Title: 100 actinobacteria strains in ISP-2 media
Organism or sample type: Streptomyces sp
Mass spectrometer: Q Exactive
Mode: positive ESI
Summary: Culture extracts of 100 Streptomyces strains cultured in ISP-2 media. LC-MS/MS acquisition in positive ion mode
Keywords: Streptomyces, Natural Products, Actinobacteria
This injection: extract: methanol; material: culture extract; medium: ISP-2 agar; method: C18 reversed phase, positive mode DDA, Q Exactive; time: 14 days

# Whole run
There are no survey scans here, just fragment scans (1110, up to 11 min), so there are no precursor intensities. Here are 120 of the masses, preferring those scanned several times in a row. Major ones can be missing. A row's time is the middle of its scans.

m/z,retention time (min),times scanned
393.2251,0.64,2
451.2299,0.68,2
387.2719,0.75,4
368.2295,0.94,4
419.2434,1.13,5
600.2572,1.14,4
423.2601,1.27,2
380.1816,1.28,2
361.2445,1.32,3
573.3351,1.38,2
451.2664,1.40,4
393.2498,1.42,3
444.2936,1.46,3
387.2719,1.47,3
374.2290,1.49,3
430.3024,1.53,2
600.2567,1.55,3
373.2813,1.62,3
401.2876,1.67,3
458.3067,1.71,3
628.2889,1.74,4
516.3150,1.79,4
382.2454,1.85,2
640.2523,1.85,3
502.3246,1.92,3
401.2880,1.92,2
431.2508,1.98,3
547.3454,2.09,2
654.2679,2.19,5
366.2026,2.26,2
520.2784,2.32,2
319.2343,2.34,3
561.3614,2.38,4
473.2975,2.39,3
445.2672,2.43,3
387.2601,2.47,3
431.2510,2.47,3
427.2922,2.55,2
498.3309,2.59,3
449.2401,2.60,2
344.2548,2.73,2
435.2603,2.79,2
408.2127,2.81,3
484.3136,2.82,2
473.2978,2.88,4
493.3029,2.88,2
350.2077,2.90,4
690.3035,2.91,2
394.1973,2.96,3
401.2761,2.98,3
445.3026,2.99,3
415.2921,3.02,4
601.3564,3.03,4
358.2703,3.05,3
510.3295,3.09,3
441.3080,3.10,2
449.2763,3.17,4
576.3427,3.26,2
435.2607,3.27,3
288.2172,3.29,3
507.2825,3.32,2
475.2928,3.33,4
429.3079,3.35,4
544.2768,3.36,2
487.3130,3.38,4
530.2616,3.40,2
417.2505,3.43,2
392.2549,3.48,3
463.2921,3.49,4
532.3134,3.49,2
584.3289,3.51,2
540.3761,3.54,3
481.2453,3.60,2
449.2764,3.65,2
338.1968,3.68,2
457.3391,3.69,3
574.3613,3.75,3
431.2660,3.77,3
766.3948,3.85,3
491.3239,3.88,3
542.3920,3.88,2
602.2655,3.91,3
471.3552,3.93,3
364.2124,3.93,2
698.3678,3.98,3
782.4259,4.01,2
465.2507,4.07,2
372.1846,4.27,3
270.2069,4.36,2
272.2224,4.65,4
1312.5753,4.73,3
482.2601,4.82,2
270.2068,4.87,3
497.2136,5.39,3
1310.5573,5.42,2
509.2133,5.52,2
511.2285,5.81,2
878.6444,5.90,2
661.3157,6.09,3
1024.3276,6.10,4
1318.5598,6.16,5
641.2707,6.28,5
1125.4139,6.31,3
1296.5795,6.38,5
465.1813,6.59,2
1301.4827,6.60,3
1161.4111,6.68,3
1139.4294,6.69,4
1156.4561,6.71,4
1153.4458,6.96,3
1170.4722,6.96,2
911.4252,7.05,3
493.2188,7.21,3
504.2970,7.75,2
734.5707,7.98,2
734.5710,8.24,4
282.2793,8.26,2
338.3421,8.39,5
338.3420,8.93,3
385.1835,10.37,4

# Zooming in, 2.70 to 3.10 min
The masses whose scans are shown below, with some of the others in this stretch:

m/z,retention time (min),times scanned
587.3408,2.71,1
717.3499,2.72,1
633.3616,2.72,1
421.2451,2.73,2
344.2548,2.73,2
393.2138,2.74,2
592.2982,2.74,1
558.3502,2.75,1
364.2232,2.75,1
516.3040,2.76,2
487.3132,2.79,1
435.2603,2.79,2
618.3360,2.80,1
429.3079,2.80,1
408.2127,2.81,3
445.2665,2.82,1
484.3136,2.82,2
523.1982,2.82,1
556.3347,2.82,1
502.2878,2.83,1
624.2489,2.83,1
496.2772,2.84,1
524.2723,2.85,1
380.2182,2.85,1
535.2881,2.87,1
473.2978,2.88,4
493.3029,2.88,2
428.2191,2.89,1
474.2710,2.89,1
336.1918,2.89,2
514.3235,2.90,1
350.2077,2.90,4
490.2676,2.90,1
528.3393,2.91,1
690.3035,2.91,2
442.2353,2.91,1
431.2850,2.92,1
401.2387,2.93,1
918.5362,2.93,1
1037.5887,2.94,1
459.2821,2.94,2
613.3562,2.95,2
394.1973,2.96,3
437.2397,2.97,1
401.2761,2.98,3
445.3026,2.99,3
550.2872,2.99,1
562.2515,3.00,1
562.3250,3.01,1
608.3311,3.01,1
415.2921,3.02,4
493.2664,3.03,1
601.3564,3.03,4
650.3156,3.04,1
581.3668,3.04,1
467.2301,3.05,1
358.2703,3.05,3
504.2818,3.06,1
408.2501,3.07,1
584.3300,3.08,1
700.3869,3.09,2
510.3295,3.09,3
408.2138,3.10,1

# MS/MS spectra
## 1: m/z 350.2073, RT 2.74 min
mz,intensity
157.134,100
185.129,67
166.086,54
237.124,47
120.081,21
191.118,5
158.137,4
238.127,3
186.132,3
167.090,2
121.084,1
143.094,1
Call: Tentatively Ala-Leu-Phe, CC(C)CC(NC(=O)C(C)N)C(=O)NC(Cc1ccccc1)C(=O)O or a related isomer (C18H27N3O4, [M+H]+). Confidence 0.51.
Peaks: 120.081: C8H10N+; 157.134: C8H17N2O+; 166.086: C9H12NO2+; 185.129: C9H17N2O2+; 191.118: C11H15N2O+; 237.124: C12H17N2O3+

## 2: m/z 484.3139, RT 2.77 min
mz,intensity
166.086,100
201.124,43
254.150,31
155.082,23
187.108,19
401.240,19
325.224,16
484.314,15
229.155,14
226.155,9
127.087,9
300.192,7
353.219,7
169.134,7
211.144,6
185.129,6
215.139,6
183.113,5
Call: Ion formula probably C23H42N5O6+. Confidence 0.72.
Peaks: 127.087: C6H11N2O+; 155.082: C7H11N2O2+; 166.086: C9H12NO2+; 169.134: C9H17N2O+; 183.113: C9H15N2O2+; 185.129: C9H17N2O2+; 187.108: C8H15N2O3+; 201.124: C9H17N2O3+; 211.144: C11H19N2O2+; 215.139: C10H19N2O3+; 226.155: C11H20N3O2+; 229.155: C11H21N2O3+; 254.150: C12H20N3O3+; 300.192: C14H26N3O4+; 325.224: C16H29N4O3+; 353.219: C17H29N4O4+; 401.240: C18H33N4O6+; 484.314: C23H42N5O6+ precursor

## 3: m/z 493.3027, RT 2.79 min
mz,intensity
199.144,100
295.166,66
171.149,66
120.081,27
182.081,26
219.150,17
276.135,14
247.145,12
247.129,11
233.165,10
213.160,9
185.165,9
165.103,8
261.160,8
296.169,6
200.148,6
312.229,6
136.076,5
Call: Ion C25H41N4O6+, likely [M+H]+ of C25H40N4O6; structure open. Confidence 0.99. Class: Polypeptides.
Peaks: 120.081: C8H10N+; 136.076: C8H10NO+; 165.103: C9H13N2O+; 171.149: C9H19N2O+; 182.081: C9H12NO3+; 185.165: C10H21N2O+; 199.144: C10H19N2O2+; 213.160: C11H21N2O2+; 219.150: C13H19N2O+; 233.165: C14H21N2O+; 247.129: C10H19N2O5+; 247.145: C14H19N2O2+; 261.160: C15H21N2O2+; 276.135: C14H18N3O3+; 295.166: C15H23N2O4+; 312.229: C16H30N3O3+

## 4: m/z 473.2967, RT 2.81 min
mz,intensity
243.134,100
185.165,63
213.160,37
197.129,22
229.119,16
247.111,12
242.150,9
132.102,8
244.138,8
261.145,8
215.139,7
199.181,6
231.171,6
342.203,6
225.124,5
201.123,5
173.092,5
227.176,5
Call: Ion C22H41N4O7+, likely [M+H]+ of C22H40N4O7; structure open. Confidence 0.99.
Peaks: 132.102: C6H14NO2+; 173.092: C7H13N2O3+; 185.165: C10H21N2O+; 197.129: C10H17N2O2+; 199.181: C11H23N2O+; 201.123: C9H17N2O3+; 213.160: C11H21N2O2+; 215.139: C10H19N2O3+; 225.124: C11H17N2O3+; 227.176: C12H23N2O2+; 229.119: C10H17N2O4+; 231.171: C11H23N2O3+; 242.150: C11H20N3O3+; 243.134: C11H19N2O4+; 247.111: C18H15O+; 261.145: C11H21N2O5+; 342.203: C16H28N3O5+

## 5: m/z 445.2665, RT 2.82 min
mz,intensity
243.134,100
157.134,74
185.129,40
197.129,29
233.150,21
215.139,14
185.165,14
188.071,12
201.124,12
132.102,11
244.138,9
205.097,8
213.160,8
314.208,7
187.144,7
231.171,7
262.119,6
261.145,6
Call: Ion C20H37N4O7+, likely [M+H]+ of C20H36N4O7; structure open. Confidence 0.86.
Peaks: 132.102: C6H14NO2+; 157.134: C8H17N2O+; 185.129: C9H17N2O2+; 185.165: C10H21N2O+; 187.144: C9H19N2O2+; 188.071: C11H10NO2+; 197.129: C10H17N2O2+; 201.124: C9H17N2O3+; 205.097: C11H13N2O2+; 213.160: C11H21N2O2+; 215.139: C10H19N2O3+; 231.171: C11H23N2O3+; 233.150: C10H21N2O4+; 243.134: C11H19N2O4+; 261.145: C11H21N2O5+; 314.208: C15H28N3O4+

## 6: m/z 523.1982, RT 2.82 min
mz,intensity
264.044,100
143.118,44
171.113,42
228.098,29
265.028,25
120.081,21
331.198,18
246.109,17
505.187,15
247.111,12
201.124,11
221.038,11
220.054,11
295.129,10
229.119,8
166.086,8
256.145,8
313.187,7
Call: Neutral losses: H2O to 505.187. Low-mass fragments fit 171.113 C8H15N2O2+, 166.086 C9H12NO2+, 143.118 C7H15N2O+, 120.081 C8H10N+. Candidate ion formulas, none certain: C22H31N6O7S+, score 0.15. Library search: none.

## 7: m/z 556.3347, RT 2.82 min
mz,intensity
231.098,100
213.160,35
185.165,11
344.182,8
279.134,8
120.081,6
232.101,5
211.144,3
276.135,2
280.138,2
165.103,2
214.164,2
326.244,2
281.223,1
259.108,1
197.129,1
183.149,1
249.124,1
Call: Ion C26H46N5O8+, likely [M+H]+ of C26H45N5O8; structure open. Confidence 0.96. Class: Polypeptides.
Peaks: 120.081: C8H10N+; 185.165: C10H21N2O+; 213.160: C11H21N2O2+; 231.098: C9H15N2O5+; 279.134: C14H19N2O4+; 344.182: C15H26N3O6+

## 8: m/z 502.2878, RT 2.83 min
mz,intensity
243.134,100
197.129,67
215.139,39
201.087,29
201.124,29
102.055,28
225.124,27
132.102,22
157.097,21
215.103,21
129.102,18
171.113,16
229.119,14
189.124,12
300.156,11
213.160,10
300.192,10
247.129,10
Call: Ion formula probably C22H40N5O8+. Confidence 0.86.
Peaks: 102.055: C4H8NO2+; 129.102: C6H13N2O+; 132.102: C6H14NO2+; 157.097: C7H13N2O2+; 171.113: C8H15N2O2+; 189.124: C8H17N2O3+; 197.129: C10H17N2O2+; 201.087: C8H13N2O4+; 201.124: C9H17N2O3+; 213.160: C11H21N2O2+; 215.103: C9H15N2O4+; 215.139: C10H19N2O3+; 225.124: C11H17N2O3+; 229.119: C10H17N2O4+; 243.134: C11H19N2O4+; 247.129: C10H19N2O5+; 300.156: C13H22N3O5+; 300.192: C14H26N3O4+

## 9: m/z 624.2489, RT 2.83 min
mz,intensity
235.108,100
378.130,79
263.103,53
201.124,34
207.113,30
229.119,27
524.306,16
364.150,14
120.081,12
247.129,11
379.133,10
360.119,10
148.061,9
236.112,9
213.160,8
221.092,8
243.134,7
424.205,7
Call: Low-mass fragments fit 148.061 C5H10NO4+, 120.081 C8H10N+. No confident formula. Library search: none.

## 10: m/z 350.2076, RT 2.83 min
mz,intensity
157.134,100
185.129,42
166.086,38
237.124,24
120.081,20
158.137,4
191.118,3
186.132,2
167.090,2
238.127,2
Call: Tentatively Ala-Leu-Phe, CC(C)CC(NC(=O)C(C)N)C(=O)NC(Cc1ccccc1)C(=O)O or a related isomer (C18H27N3O4, [M+H]+). Confidence 0.51.
Peaks: 120.081: C8H10N+; 157.134: C8H17N2O+; 166.086: C9H12NO2+; 185.129: C9H17N2O2+; 237.124: C12H17N2O3+

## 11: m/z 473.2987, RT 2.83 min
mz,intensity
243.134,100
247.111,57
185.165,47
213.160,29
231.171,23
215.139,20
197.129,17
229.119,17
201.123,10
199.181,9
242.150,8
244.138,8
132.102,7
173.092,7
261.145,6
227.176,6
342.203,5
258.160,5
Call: Ion C22H41N4O7+, likely [M+H]+ of C22H40N4O7; structure open. Confidence 0.97.
Peaks: 132.102: C6H14NO2+; 173.092: C7H13N2O3+; 185.165: C10H21N2O+; 197.129: C10H17N2O2+; 199.181: C11H23N2O+; 201.123: C9H17N2O3+; 213.160: C11H21N2O2+; 215.139: C10H19N2O3+; 227.176: C12H23N2O2+; 229.119: C10H17N2O4+; 231.171: C11H23N2O3+; 242.150: C11H20N3O3+; 243.134: C11H19N2O4+; 247.111: C18H15O+; 258.160: C15H20N3O+; 261.145: C11H21N2O5+; 342.203: C16H28N3O5+

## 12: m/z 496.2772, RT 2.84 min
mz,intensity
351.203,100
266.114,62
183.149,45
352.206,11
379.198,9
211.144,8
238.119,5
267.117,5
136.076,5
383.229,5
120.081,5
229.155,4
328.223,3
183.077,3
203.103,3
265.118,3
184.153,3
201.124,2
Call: Ion C23H38N5O7+, likely [M+H]+ of C23H37N5O7; structure open. Confidence 0.97.
Chance of each structure for C23H37N5O7 [M+H]+: CCC(C)C(NC(=O)C1CCCN1C(=O)CNC(=O)C1CCC(=O)N1)C(=O)NC(C(=O)O)C(C)C (in silico) 15%; CC(C)CC(NC(=O)C1CCCN1C(=O)CNC(=O)C1CCC(=O)N1)C(=O)NC(C(=O)O)C(C)C (in silico) 4%; other 81%
Peaks: 120.081: C8H10N+; 136.076: C8H10NO+; 183.149: C10H19N2O+; 211.144: C11H19N2O2+; 238.119: C11H16N3O3+; 266.114: C12H16N3O4+; 351.203: C17H27N4O4+; 379.198: C18H27N4O5+; 383.229: C18H31N4O5+

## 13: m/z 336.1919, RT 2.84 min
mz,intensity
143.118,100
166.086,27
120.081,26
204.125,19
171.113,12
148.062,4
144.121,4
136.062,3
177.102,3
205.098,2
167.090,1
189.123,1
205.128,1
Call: Ion C17H26N3O4+, likely [M+H]+ of C17H25N3O4; structure open. Confidence 0.96.
Chance of each structure for C17H25N3O4 [M+H]+: Gly-Leu-Phe, CC(C)CC(NC(=O)CN)C(=O)NC(Cc1ccccc1)C(=O)O 13%; Leu-Gly-Phe, CC(C)CC(N)C(=O)NCC(=O)NC(Cc1ccccc1)C(=O)O 5%; Val-Ala-Phe, CC(NC(=O)C(N)C(C)C)C(=O)NC(Cc1ccccc1)C(=O)O 4%; other 78%
Peaks: 120.081: C8H10N+; 143.118: C7H15N2O+; 166.086: C9H12NO2+; 171.113: C8H15N2O2+

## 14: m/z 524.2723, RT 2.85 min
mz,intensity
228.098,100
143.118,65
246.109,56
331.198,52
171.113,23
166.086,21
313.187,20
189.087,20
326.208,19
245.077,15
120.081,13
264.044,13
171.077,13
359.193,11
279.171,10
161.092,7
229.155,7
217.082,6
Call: Low-mass fragments fit 171.113 C8H15N2O2+, 171.077 C7H11N2O3+, 161.092 C6H13N2O3+, 143.118 C7H15N2O+, 120.081 C8H10N+. Candidate ion formulas, none certain: C24H38N5O8+, score 0.28. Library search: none.

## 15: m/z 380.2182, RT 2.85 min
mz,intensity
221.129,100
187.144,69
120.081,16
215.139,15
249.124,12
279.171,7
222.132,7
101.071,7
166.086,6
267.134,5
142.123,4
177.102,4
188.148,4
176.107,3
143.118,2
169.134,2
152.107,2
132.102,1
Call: Ion C19H30N3O5+, likely [M+H]+ of C19H29N3O5; structure open. Confidence 0.97. Class: Polypeptides.
Chance of each structure for C19H29N3O5 [M+H]+: Thr-Phe-Ile, CCC(C)C(NC(=O)C(Cc1ccccc1)NC(=O)C(N)C(C)O)C(=O)O 16%; Thr-Phe-Leu, CC(C)CC(NC(=O)C(Cc1ccccc1)NC(=O)C(N)C(C)O)C(=O)O 5%; other 79%
Peaks: 101.071: C4H9N2O+; 120.081: C8H10N+; 142.123: C8H16NO+; 166.086: C9H12NO2+; 177.102: C10H13N2O+; 187.144: C9H19N2O2+; 215.139: C10H19N2O3+; 221.129: C12H17N2O2+; 249.124: C13H17N2O3+; 267.134: C13H19N2O4+; 279.171: C15H23N2O3+

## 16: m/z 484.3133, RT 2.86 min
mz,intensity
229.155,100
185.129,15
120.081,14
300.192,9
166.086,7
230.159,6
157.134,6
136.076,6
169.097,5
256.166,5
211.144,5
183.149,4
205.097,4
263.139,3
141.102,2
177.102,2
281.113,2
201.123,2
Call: Ion C23H42N5O6+, likely [M+H]+ of C23H41N5O6; structure open. Confidence 0.98. Class: Polypeptides.
Peaks: 120.081: C8H10N+; 136.076: C8H10NO+; 157.134: C8H17N2O+; 166.086: C9H12NO2+; 169.097: C8H13N2O2+; 185.129: C9H17N2O2+; 211.144: C11H19N2O2+; 229.155: C11H21N2O3+; 256.166: C12H22N3O3+; 300.192: C14H26N3O4+

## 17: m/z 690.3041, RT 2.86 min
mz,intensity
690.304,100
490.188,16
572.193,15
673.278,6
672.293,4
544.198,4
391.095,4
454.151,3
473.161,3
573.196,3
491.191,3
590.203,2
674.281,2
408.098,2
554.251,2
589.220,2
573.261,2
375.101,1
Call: Neutral losses: NH3 to 673.278, H2O to 672.293. No confident formula. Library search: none.

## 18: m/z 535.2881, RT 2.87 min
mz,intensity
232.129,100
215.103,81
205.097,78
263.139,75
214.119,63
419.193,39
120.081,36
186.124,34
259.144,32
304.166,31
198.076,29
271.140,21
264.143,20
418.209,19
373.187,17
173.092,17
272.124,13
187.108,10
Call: Ion C25H39N6O7+, likely [M+H]+ of C25H38N6O7; structure open. Confidence 0.99. Class: Polypeptides.
Peaks: 120.081: C8H10N+; 173.092: C7H13N2O3+; 186.124: C8H16N3O2+; 187.108: C8H15N2O3+; 198.076: C9H12NO4+; 205.097: C11H13N2O2+; 214.119: C9H16N3O3+; 215.103: C9H15N2O4+; 232.129: C9H18N3O4+; 259.144: C15H19N2O2+; 263.139: C14H19N2O3+; 271.140: C11H19N4O4+; 272.124: C11H18N3O5+; 304.166: C16H22N3O3+; 373.187: C19H25N4O4+; 418.209: C20H28N5O5+; 419.193: C20H27N4O6+

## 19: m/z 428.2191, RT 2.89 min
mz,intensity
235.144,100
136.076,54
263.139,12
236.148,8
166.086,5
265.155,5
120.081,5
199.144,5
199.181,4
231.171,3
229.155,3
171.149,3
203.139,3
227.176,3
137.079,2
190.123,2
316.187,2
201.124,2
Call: Tentatively Tyr-Val-Phe, CC(C)C(NC(=O)C(N)Cc1ccc(O)cc1)C(=O)NC(Cc1ccccc1)C(=O)O or a related isomer (C23H29N3O5, [M+H]+). Confidence 0.67.
Peaks: 120.081: C8H10N+; 136.076: C8H10NO+; 166.086: C9H12NO2+; 199.144: C10H19N2O2+; 235.144: C13H19N2O2+; 263.139: C14H19N2O3+; 265.155: C14H21N2O3+

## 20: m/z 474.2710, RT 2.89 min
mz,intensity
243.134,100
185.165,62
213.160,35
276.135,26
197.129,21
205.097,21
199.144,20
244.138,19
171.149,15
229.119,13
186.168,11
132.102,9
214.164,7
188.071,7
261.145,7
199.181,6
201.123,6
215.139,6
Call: Ion formula probably C24H36N5O5+. Confidence 0.54.
Peaks: 132.102: C6H14NO2+; 171.149: C9H19N2O+; 185.165: C10H21N2O+; 188.071: C11H10NO2+; 197.129: C10H17N2O2+; 199.144: C10H19N2O2+; 199.181: C11H23N2O+; 201.123: C9H17N2O3+; 205.097: C11H13N2O2+; 213.160: C11H21N2O2+; 215.139: C10H19N2O3+; 229.119: C10H17N2O4+; 243.134: C11H19N2O4+; 261.145: C11H21N2O5+; 276.135: C14H18N3O3+

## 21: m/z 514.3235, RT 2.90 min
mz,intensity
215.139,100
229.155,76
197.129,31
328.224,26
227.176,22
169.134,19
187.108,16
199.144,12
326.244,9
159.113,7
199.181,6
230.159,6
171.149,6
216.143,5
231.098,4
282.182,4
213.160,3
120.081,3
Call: Composition C24H44N5O7+; not identified further. Another ion of the same compound would help confirm this. Confidence 0.91.
Peaks: 159.113: C7H15N2O2+; 169.134: C9H17N2O+; 171.149: C9H19N2O+; 187.108: C8H15N2O3+; 197.129: C10H17N2O2+; 199.144: C10H19N2O2+; 199.181: C11H23N2O+; 215.139: C10H19N2O3+; 227.176: C12H23N2O2+; 229.155: C11H21N2O3+; 231.098: C9H15N2O5+; 326.244: C17H32N3O3+; 328.224: C16H30N3O4+

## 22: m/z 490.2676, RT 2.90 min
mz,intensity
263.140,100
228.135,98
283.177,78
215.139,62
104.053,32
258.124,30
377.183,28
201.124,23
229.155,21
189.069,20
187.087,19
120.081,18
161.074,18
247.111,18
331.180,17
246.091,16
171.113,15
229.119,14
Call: Low-mass fragments fit 171.113 C8H15N2O2+, 120.081 C8H10N+. No confident formula. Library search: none.

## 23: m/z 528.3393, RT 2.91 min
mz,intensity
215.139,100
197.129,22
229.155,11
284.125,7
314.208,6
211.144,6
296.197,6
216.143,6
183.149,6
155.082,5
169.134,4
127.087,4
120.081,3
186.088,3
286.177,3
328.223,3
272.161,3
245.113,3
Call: Ion formula probably C25H46N5O7+. Confidence 0.54.
Peaks: 155.082: C7H11N2O2+; 169.134: C9H17N2O+; 183.149: C10H19N2O+; 197.129: C10H17N2O2+; 211.144: C11H19N2O2+; 215.139: C10H19N2O3+; 229.155: C11H21N2O3+; 284.125: C12H18N3O5+; 296.197: C15H26N3O3+; 314.208: C15H28N3O4+

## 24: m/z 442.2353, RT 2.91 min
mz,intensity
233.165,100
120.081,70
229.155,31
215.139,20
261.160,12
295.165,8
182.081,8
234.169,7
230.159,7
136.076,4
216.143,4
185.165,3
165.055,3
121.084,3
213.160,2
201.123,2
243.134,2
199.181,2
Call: Ion formula probably C24H32N3O5+. Confidence 0.53.
Peaks: 120.081: C8H10N+; 136.076: C8H10NO+; 182.081: C9H12NO3+; 215.139: C10H19N2O3+; 229.155: C11H21N2O3+; 233.165: C14H21N2O+; 261.160: C15H21N2O2+; 295.165: C15H23N2O4+

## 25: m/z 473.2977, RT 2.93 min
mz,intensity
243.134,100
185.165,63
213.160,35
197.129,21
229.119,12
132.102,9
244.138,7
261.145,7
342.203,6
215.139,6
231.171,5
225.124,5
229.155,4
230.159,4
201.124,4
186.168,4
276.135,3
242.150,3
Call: Ion C22H41N4O7+, likely [M+H]+ of C22H40N4O7; structure open. Confidence 0.99.
Peaks: 132.102: C6H14NO2+; 185.165: C10H21N2O+; 197.129: C10H17N2O2+; 213.160: C11H21N2O2+; 215.139: C10H19N2O3+; 225.124: C11H17N2O3+; 229.119: C10H17N2O4+; 229.155: C11H21N2O3+; 231.171: C11H23N2O3+; 243.134: C11H19N2O4+; 261.145: C11H21N2O5+; 342.203: C16H28N3O5+

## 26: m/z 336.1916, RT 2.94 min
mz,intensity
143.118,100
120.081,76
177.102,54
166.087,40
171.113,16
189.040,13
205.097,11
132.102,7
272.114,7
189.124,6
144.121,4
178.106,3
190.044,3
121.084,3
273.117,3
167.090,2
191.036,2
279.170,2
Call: Tentatively Gly-Leu-Phe, CC(C)CC(NC(=O)CN)C(=O)NC(Cc1ccccc1)C(=O)O or a related isomer (C17H25N3O4, [M+H]+). Confidence 0.51.
Chance of each structure for C17H25N3O4 [M+H]+: Gly-Leu-Phe, CC(C)CC(NC(=O)CN)C(=O)NC(Cc1ccccc1)C(=O)O 29%; Gly-Phe-Leu, CC(C)CC(NC(=O)C(Cc1ccccc1)NC(=O)CN)C(=O)O 5%; Gly-Phe-Ile, CCC(C)C(NC(=O)C(Cc1ccccc1)NC(=O)CN)C(=O)O 5%; Gly-Ile-Phe, CCC(C)C(NC(=O)CN)C(=O)NC(Cc1ccccc1)C(=O)O 5%; other 56%
Peaks: 120.081: C8H10N+; 132.102: C6H14NO2+; 143.118: C7H15N2O+; 166.087: C9H12NO2+; 171.113: C8H15N2O2+; 177.102: C10H13N2O+; 189.124: C8H17N2O3+; 205.097: C11H13N2O2+

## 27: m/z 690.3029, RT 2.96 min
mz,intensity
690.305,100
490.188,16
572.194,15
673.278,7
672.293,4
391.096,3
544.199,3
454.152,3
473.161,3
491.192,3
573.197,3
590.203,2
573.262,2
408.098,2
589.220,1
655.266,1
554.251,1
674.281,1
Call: Neutral losses: NH3 to 673.278, H2O to 672.293. No confident formula. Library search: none.

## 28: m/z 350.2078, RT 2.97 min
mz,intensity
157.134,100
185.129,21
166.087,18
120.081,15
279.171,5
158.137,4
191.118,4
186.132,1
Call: Tentatively Ala-Leu-Phe, CC(C)CC(NC(=O)C(C)N)C(=O)NC(Cc1ccccc1)C(=O)O or a related isomer (C18H27N3O4, [M+H]+). Confidence 0.51. Class: Polypeptides.
Peaks: 120.081: C8H10N+; 157.134: C8H17N2O+; 166.087: C9H12NO2+; 185.129: C9H17N2O2+; 279.171: C15H23N2O3+

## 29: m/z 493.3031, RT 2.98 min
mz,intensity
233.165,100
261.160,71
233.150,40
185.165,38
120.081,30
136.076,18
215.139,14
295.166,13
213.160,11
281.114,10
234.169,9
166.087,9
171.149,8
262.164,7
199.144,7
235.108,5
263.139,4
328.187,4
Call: Ion formula probably C25H41N4O6+. Confidence 0.59.
Peaks: 120.081: C8H10N+; 136.076: C8H10NO+; 166.087: C9H12NO2+; 171.149: C9H19N2O+; 185.165: C10H21N2O+; 199.144: C10H19N2O2+; 213.160: C11H21N2O2+; 215.139: C10H19N2O3+; 233.150: C10H21N2O4+; 233.165: C14H21N2O+; 235.108: C12H15N2O3+; 261.160: C15H21N2O2+; 281.114: C13H17N2O5+; 295.166: C15H23N2O4+

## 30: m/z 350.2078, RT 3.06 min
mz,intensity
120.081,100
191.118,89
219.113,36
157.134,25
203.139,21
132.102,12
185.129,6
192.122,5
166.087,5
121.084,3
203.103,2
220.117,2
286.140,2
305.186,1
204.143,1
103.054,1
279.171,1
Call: Ion C18H28N3O4+, likely [M+H]+ of C18H27N3O4; structure open. Confidence 0.97.
Chance of each structure for C18H27N3O4 [M+H]+: Ala-Phe-Leu, CC(C)CC(NC(=O)C(Cc1ccccc1)NC(=O)C(C)N)C(=O)O 16%; Ala-Phe-Ile, CCC(C)C(NC(=O)C(Cc1ccccc1)NC(=O)C(C)N)C(=O)O 12%; other 72%
Peaks: 120.081: C8H10N+; 132.102: C6H14NO2+; 157.134: C8H17N2O+; 166.087: C9H12NO2+; 185.129: C9H17N2O2+; 191.118: C11H15N2O+; 203.139: C9H19N2O3+; 219.113: C12H15N2O2+

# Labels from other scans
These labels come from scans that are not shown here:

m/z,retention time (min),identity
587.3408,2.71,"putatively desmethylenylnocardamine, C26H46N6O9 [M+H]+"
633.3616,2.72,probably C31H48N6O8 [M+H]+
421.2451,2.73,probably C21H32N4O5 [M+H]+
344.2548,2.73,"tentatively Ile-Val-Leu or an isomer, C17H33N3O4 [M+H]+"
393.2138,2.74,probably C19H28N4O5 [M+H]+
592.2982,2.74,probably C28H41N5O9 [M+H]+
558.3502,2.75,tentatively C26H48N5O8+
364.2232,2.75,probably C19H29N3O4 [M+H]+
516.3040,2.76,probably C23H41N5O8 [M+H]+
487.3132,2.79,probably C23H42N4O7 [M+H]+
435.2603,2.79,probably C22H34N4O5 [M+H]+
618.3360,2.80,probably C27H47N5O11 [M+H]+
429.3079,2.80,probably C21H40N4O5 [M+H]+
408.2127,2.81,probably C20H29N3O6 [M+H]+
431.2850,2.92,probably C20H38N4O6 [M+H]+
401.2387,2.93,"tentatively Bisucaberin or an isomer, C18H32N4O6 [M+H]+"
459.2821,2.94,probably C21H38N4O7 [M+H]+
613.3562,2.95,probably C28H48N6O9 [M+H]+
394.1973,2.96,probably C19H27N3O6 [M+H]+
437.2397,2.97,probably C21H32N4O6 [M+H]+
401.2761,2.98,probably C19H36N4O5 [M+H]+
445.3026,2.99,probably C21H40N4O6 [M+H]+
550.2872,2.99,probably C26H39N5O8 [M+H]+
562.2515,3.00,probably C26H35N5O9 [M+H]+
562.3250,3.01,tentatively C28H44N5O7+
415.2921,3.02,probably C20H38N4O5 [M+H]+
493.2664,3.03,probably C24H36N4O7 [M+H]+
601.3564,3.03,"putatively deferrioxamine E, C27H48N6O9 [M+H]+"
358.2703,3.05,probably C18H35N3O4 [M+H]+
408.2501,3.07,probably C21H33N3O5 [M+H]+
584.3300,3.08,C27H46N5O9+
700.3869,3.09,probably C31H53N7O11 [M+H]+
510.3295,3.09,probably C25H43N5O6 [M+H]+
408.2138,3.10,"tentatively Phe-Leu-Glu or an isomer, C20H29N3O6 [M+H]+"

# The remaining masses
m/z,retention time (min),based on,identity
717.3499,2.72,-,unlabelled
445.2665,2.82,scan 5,probably C20H36N4O7 [M+H]+
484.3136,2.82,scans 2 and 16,probably C23H41N5O6 [M+H]+
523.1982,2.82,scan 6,unlabelled
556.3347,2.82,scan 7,probably C26H45N5O8 [M+H]+
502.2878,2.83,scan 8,tentatively C22H40N5O8+
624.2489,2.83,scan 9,unlabelled
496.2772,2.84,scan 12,probably C23H37N5O7 [M+H]+
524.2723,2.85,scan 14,unlabelled
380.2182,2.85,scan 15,probably C19H29N3O5 [M+H]+
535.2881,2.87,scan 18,probably C25H38N6O7 [M+H]+
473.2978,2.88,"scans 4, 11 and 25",probably C22H40N4O7 [M+H]+
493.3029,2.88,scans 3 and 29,probably C25H40N4O6 [M+H]+
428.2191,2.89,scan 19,"tentatively Tyr-Val-Phe or an isomer, C23H29N3O5 [M+H]+"
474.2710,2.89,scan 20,tentatively C24H36N5O5+
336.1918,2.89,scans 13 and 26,"tentatively Gly-Leu-Phe or an isomer, C17H25N3O4 [M+H]+"
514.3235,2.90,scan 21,probably C24H44N5O7+
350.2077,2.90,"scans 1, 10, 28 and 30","tentatively Ala-Leu-Phe or an isomer, C18H27N3O4 [M+H]+"
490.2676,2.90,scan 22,unlabelled
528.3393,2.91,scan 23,tentatively C25H46N5O7+
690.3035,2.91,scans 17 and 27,unlabelled
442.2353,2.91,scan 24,tentatively C24H32N3O5+
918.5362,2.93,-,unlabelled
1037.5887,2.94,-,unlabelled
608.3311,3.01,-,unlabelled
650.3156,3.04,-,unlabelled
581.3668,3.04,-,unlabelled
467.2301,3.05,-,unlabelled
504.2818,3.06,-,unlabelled